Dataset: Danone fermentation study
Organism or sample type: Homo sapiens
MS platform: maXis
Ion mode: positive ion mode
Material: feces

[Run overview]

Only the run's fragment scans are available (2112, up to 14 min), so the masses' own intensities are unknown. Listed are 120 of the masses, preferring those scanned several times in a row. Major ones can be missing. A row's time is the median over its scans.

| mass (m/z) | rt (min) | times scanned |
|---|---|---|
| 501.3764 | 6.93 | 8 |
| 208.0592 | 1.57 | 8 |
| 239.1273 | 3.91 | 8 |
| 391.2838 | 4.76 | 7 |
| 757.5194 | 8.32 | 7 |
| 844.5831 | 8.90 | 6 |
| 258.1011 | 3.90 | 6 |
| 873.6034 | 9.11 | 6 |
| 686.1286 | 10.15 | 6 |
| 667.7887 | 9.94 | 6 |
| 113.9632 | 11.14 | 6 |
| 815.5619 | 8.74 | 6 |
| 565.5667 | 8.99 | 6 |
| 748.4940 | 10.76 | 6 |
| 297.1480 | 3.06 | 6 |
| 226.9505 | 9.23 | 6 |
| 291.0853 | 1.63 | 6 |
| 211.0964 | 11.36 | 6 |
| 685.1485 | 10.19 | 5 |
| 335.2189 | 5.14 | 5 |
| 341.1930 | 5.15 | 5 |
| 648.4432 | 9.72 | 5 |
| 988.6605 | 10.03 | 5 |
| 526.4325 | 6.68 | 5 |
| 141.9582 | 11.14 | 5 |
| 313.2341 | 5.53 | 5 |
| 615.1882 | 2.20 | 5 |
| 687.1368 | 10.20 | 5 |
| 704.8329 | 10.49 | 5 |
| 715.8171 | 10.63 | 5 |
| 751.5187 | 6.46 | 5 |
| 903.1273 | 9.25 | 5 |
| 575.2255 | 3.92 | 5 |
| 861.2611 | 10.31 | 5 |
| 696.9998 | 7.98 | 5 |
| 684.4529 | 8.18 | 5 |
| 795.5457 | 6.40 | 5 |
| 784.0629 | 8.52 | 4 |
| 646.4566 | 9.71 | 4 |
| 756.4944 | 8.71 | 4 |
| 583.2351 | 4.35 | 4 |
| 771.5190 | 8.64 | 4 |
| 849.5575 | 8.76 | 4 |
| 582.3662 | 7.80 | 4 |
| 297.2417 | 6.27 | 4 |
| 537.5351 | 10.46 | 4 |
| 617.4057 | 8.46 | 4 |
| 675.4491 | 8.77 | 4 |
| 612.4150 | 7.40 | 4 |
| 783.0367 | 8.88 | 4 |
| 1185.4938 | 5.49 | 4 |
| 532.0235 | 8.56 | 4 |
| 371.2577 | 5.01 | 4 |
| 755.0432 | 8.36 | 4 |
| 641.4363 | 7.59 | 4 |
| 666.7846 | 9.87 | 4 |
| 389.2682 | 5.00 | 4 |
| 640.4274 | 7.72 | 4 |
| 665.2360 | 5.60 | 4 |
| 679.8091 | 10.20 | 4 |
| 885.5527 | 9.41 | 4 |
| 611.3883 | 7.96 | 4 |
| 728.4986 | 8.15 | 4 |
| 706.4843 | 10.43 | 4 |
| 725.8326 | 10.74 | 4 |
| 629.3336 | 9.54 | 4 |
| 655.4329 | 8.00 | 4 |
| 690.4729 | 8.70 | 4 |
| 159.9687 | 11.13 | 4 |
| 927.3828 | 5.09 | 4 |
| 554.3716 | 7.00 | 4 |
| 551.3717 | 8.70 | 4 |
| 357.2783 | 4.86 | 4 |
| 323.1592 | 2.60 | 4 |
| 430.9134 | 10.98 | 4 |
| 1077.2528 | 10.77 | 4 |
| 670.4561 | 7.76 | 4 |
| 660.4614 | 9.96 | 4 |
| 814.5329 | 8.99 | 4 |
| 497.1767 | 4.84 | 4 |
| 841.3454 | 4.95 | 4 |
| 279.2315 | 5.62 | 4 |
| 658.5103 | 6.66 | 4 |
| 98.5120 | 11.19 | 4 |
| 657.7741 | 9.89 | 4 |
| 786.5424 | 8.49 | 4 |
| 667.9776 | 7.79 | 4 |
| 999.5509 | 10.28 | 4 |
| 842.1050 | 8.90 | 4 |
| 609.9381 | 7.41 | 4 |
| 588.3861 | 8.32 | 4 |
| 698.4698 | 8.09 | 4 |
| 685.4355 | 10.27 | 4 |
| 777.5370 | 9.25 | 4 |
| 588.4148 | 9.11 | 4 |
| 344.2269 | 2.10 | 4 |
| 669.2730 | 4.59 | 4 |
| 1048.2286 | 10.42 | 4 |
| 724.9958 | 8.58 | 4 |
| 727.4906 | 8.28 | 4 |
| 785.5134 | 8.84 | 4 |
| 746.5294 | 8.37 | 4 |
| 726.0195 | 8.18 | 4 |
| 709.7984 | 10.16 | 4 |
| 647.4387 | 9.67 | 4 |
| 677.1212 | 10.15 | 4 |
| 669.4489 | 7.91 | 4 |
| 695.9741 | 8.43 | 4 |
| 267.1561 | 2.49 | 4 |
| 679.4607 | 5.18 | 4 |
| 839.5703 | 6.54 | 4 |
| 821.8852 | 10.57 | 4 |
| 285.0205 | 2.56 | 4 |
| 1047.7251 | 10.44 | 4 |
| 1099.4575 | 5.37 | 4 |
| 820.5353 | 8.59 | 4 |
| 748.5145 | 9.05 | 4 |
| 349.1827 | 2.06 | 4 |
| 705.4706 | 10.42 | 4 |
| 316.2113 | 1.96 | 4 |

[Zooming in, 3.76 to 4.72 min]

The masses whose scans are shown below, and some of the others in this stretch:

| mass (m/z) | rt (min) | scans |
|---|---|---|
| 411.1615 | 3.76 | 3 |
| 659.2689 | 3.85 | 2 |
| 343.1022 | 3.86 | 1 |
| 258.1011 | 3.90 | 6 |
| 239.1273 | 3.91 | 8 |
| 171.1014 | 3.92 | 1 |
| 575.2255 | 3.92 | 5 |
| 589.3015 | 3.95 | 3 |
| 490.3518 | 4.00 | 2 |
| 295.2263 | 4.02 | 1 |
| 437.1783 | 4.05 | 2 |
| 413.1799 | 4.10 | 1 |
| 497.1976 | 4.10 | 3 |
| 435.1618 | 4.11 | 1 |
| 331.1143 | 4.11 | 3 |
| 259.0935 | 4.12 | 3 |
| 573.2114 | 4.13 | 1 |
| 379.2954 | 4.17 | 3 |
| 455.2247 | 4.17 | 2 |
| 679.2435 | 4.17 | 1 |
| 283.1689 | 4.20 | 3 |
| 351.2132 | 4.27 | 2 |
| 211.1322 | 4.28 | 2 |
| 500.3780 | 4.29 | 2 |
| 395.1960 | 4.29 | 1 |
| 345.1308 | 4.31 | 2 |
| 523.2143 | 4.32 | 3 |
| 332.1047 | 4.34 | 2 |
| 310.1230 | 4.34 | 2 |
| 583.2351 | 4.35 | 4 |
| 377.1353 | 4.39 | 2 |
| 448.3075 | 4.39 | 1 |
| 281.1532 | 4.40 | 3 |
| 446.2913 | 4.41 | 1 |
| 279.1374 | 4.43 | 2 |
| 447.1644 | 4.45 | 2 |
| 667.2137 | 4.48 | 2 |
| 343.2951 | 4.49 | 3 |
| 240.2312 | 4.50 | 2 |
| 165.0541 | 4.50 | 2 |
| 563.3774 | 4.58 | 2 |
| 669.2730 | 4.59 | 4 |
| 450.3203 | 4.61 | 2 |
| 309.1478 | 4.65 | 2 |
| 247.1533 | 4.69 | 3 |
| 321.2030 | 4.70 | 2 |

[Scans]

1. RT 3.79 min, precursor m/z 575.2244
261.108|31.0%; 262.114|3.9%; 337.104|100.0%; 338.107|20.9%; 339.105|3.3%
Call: Best ion formula, uncertain: C31H36NaO9+. Confidence 0.60.
Assigned peaks:
261.108: C13H18NaO4+

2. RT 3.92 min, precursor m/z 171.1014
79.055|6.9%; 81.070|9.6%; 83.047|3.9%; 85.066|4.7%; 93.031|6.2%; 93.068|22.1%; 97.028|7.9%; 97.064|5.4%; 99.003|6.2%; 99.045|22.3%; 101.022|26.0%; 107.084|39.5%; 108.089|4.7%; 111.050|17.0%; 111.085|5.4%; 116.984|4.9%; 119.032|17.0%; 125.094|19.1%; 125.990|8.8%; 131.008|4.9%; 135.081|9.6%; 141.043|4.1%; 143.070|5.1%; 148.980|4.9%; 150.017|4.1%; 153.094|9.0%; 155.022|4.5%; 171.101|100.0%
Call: The ion is C9H15O3+.

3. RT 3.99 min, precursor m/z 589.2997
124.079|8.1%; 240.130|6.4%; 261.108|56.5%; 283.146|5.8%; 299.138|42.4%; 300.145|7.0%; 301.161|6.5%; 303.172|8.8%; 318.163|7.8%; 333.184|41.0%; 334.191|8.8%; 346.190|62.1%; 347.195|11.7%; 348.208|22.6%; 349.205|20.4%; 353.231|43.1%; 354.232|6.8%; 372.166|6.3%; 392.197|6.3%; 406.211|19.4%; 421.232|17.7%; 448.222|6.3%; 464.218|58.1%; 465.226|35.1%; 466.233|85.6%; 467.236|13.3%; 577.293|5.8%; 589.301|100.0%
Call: [M+H]+ of C33H40N4O6; best candidate, uncertain: C=CC1=C(C)C(CC2=NC(=Cc3[nH]c(CC4NC(=O)C(C)=C4CC)c(C)c3CCC(=O)O)C(CCC(=O)O)=C2C)NC1=O. Confidence 0.61. Class: Tetrapyrroles and derivatives.
Candidates for C33H40N4O6 [M+H]+, with the chance of each:
C=CC1=C(C)C(CC2=NC(=Cc3[nH]c(CC4NC(=O)C(C)=C4CC)c(C)c3CCC(=O)O)C(CCC(=O)O)=C2C)NC1=O: 0.61
not listed: 0.39
Assigned peaks:
261.108: C10H17N2O6+
283.146: C22H19+
299.138: C17H19N2O3+
300.145: C14H22NO6+
303.172: C22H23O+
333.184: C23H25O2+
346.190: C22H24N3O+
348.208: C24H28O2+•
349.205: C14H29N4O6+
392.197: C23H26N3O3+
406.211: C24H28N3O3+
421.232: C22H33N2O6+
448.222: C26H30N3O4+
465.226: C28H33O6+
466.233: C26H32N3O5+
589.301: C33H41N4O6+ precursor

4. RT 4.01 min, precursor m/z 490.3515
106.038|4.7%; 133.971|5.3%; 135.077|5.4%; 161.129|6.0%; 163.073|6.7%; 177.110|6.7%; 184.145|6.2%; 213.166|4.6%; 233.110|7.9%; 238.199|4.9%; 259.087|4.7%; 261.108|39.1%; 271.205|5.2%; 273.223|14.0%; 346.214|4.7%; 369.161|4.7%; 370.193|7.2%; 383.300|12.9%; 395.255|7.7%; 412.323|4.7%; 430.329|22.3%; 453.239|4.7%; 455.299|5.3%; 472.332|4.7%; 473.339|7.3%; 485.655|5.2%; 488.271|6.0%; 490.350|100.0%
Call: Best ion formula, uncertain: C29H48NO5+.

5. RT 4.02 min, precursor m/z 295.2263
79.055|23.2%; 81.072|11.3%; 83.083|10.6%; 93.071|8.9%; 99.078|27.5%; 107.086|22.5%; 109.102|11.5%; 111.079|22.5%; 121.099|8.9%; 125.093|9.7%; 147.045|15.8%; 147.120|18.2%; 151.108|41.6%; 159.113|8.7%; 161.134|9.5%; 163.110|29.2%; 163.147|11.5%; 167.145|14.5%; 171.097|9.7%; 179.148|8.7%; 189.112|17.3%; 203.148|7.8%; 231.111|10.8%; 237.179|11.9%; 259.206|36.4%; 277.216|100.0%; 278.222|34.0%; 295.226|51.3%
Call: The ion is C18H31O3+.

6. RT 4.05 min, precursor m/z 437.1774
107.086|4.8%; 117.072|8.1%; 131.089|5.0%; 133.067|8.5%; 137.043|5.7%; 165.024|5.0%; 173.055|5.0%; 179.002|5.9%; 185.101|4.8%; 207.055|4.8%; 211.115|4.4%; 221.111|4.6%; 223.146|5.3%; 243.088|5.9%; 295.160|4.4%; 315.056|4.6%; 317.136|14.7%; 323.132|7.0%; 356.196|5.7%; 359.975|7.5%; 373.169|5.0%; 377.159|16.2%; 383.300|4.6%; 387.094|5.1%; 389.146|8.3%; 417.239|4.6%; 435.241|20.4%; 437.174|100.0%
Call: Best ion formula, uncertain: C20H30NaO9+. A better scan would help confirm this.

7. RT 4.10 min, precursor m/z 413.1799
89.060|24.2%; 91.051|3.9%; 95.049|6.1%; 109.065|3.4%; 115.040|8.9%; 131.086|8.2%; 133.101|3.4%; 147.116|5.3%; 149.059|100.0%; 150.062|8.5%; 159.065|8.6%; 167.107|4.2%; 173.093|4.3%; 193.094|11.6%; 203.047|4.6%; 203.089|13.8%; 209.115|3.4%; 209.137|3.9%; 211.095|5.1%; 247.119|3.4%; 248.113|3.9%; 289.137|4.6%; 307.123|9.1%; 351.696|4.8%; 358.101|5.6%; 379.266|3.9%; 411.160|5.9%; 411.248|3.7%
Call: Best ion formula, uncertain: C21H25N4O5+. A better scan would help confirm this. Confidence 0.75.
Assigned peaks:
95.049: C6H7O+
147.116: C11H15+
149.059: C9H9O2+
159.065: C7H11O4+
211.095: C11H15O4+

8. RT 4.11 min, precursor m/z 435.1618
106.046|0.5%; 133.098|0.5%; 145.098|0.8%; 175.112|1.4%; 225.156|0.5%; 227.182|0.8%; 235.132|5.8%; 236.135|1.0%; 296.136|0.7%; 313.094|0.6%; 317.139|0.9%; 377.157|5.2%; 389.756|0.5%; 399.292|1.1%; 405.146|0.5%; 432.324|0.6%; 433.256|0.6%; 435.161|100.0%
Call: Best ion formula, uncertain: C20H28NaO9+. A better scan would help confirm this. Confidence 0.79.
Assigned peaks:
175.112: C12H15O+
235.132: C14H19O3+
296.136: C17H21NaO3+•
435.161: C20H28NaO9+ precursor

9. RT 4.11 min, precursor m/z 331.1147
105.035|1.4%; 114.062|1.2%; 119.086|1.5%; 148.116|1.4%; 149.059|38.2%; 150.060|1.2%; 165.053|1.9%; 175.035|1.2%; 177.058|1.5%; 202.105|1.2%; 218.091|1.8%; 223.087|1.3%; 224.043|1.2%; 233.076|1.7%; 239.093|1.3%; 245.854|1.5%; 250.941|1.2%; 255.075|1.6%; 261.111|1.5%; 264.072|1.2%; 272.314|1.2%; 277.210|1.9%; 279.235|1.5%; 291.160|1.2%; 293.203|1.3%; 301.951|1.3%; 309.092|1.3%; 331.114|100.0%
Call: Best ion formula, uncertain: C16H20NaO6+. Confidence 0.65.
Assigned peaks:
149.059: C9H9O2+
165.053: C9H9O3+
233.076: C11H14NaO4+ (loss of C5H6O2)
331.114: C16H20NaO6+ precursor

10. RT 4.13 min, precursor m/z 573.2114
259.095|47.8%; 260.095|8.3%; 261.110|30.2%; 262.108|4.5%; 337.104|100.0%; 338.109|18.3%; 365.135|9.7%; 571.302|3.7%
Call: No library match. Candidate ion formulas, none certain: C25H37N2O11S+, score 0.10.

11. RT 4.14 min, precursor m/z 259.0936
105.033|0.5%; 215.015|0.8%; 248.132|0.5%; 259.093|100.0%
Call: Best ion formula, uncertain: C13H16NaO4+. A better scan would help confirm this.

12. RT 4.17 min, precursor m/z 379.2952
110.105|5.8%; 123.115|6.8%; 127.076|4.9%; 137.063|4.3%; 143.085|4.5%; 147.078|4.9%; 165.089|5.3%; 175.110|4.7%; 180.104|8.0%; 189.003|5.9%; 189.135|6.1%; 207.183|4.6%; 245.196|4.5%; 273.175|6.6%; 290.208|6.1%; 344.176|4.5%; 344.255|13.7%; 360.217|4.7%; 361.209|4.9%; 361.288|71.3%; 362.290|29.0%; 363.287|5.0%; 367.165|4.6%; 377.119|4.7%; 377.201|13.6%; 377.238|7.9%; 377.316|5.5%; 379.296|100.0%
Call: The ion is C22H39N2O3+. A better scan would help confirm this.

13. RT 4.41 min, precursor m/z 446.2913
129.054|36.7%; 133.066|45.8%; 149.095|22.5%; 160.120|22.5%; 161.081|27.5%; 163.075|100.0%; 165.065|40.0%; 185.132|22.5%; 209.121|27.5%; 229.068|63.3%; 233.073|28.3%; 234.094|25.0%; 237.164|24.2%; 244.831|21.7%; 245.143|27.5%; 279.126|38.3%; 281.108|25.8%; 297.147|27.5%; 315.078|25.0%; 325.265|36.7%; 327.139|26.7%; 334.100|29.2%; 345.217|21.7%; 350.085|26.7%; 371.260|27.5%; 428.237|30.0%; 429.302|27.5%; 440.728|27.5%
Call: Best ion formula, uncertain: C26H40NO5+. A better scan would help confirm this. Much of the strong signal is not assigned to this ion.

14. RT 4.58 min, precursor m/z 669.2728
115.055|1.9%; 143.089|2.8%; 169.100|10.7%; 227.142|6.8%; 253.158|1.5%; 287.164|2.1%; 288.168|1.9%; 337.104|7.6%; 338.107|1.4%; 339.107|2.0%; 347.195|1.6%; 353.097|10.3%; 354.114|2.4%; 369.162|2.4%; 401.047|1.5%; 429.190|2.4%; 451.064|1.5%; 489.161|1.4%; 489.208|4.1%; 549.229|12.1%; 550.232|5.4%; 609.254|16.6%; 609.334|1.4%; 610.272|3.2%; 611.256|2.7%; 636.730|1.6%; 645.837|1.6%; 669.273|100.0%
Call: Best ion formula, uncertain: C30H46NaO15+. A better scan would help confirm this. Confidence 0.81.
Assigned peaks:
169.100: C13H13+
227.142: C16H19O+
253.158: C18H21O+
287.164: C18H23O3+
288.168: C16H25NaO3+•
489.161: C21H29O13+
489.208: C24H34NaO9+
609.254: C30H41O13+
669.273: C30H46NaO15+ precursor

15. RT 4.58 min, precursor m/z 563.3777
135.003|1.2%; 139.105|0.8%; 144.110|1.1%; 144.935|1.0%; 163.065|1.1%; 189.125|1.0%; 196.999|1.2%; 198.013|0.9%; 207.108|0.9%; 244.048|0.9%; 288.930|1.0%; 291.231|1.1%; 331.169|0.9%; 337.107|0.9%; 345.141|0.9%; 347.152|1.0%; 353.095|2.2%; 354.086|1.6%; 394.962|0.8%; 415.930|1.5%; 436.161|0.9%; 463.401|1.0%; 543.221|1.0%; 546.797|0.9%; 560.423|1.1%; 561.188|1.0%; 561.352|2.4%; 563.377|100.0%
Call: The ion is C27H56NaO10+. Another ion of the same compound would help confirm this.

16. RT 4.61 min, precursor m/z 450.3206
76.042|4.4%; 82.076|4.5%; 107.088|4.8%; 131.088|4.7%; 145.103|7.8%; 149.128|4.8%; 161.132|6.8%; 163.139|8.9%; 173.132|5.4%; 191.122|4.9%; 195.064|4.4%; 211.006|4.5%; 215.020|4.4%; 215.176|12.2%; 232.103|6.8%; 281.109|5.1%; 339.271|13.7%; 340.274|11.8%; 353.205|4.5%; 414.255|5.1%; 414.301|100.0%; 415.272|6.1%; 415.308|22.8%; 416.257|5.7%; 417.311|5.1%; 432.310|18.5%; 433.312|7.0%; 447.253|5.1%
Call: Ion C26H44NO5+, likely [M+H]+ of C26H43NO5; structure open. Confidence 0.90. Class: Steroids and steroid derivatives.
Candidates for C26H43NO5 [M+H]+, with the chance of each:
glycodeoxycholic acid, CC(CCC(=O)NCC(=O)O)C1CCC2C3CCC4CC(O)CCC4(C)C3CC(O)C12C: 0.26
Glycohyodeoxycholic acid, CC(CCC(=O)NCC(=O)O)C1CCC2C3CC(O)C4CC(O)CCC4(C)C3CCC12C: 0.06
not listed: 0.68
Assigned peaks:
161.132: C12H17+
173.132: C13H17+
195.064: C10H11O4+
340.274: C24H36O+•
414.301: C26H40NO3+ (loss of 2 H2O)
415.308: C26H41NO3+•
432.310: C26H42NO4+ (loss of H2O)

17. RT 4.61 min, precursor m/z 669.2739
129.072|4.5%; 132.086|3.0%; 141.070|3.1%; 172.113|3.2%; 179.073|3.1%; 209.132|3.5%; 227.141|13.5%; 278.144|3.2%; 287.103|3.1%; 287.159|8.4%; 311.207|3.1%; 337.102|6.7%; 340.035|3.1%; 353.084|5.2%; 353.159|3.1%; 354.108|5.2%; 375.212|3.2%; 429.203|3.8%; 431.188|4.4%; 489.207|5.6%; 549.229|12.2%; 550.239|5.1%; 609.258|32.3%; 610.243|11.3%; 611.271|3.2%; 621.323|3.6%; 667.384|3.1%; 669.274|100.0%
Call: Best ion formula, uncertain: C30H46NaO15+. A better scan would help confirm this.

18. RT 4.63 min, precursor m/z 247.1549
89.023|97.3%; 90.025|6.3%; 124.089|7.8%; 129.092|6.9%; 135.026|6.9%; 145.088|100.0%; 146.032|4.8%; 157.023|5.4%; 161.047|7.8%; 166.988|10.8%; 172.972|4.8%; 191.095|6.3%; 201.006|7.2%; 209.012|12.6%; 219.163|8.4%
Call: The ion is C12H23O5+. A better scan would help confirm this.

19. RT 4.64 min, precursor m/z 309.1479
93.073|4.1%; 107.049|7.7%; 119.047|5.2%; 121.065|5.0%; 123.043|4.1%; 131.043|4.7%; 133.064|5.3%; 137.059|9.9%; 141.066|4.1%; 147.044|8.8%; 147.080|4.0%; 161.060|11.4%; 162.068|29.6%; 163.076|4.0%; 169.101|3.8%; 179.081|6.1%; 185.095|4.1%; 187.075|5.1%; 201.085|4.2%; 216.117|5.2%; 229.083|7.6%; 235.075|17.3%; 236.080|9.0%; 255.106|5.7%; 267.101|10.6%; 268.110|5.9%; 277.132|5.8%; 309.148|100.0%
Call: Best ion formula, uncertain: C20H21O3+. Confidence 0.89.
Assigned peaks:
107.049: C7H7O+
121.065: C8H9O+
123.043: C7H7O2+
133.064: C9H9O+
137.059: C8H9O2+
147.044: C9H7O2+
147.080: C10H11O+
162.068: C10H10O2+•
169.101: C13H13+
185.095: C13H13O+
187.075: C12H11O2+
235.075: C16H11O2+ (loss of C4H10O)
267.101: C17H15O3+ (loss of C3H6)
268.110: C17H16O3+•
309.148: C20H21O3+ precursor

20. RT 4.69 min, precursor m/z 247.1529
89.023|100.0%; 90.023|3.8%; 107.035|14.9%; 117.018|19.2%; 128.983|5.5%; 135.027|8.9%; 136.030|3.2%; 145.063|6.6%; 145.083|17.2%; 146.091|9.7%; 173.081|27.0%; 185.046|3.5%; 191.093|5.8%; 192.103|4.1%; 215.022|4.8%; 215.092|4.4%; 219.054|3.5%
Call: Ion C12H23O5+, likely [M+H]+ of C12H22O5; structure open. A better scan would help confirm this. Confidence 0.72.
Candidates for C12H22O5 [M+H]+, with the chance of each:
butyl 2-(2-butoxy-2-oxoethoxy)acetate, CCCCOC(=O)COCC(=O)OCCCC: 0.27
dibutyl (s)-malate, CCCCOC(=O)CC(O)C(=O)OCCCC: 0.09
butyl 2-[2-(2-methylpropoxy)-2-oxoethoxy]acetate, CCCCOC(=O)COCC(=O)OCC(C)C: 0.03
not listed: 0.61
Assigned peaks:
89.023: C3H5O3+
117.018: C4H5O4+

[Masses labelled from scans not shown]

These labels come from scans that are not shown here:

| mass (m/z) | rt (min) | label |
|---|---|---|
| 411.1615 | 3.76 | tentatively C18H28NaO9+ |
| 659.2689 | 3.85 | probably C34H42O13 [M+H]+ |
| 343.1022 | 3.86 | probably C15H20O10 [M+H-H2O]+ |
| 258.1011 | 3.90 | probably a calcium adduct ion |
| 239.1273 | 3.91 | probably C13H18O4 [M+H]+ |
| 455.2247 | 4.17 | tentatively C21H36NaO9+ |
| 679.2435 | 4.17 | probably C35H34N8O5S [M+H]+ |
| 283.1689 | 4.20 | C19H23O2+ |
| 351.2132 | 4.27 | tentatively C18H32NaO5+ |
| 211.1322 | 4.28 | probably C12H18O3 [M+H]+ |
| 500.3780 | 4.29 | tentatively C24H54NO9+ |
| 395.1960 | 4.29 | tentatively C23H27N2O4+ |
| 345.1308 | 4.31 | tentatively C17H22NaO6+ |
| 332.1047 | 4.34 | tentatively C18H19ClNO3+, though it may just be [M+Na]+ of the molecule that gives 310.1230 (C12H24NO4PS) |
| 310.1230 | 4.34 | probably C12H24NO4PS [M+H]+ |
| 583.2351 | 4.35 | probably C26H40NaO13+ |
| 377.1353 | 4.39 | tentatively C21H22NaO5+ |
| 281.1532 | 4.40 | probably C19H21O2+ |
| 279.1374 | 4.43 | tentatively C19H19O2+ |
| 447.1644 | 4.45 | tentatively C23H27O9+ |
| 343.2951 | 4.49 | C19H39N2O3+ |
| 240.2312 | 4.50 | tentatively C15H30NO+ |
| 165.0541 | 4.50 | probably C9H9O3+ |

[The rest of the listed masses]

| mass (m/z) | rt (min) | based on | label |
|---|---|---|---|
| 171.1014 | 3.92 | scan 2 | probably C9H15O3+ |
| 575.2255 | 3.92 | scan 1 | tentatively C31H36NaO9+ |
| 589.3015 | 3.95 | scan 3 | tentatively C=CC1=C(C)C(CC2=NC(=Cc3[nH]c(CC4NC(=O)C(C)=C4CC)c(C)c3CCC(=O)O)C(CCC(=O)O)=C2C)NC1=O, C33H40N4O6 [M+H]+ |
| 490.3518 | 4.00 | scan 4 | tentatively C29H48NO5+ |
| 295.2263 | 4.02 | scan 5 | probably C18H31O3+ |
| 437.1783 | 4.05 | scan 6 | tentatively C20H30NaO9+ |
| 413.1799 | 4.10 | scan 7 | tentatively C21H25N4O5+ |
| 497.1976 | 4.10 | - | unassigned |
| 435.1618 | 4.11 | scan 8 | tentatively C20H28NaO9+ |
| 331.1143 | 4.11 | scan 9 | tentatively C16H20NaO6+ |
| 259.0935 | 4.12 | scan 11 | tentatively C13H16NaO4+ |
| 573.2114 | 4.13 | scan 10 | unassigned |
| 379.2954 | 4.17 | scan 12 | probably C22H39N2O3+ |
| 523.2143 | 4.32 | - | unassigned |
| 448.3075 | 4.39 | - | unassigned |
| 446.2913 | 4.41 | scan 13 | tentatively C26H40NO5+ (the spectrum may be mixed) |
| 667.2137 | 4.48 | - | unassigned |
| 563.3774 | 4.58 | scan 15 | probably C27H56NaO10+ |
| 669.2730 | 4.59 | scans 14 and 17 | tentatively C30H46NaO15+ |
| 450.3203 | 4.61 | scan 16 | probably C26H43NO5 [M+H]+ |
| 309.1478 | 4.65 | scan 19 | tentatively C20H21O3+ |
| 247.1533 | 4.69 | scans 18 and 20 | probably C12H22O5 [M+H]+ |
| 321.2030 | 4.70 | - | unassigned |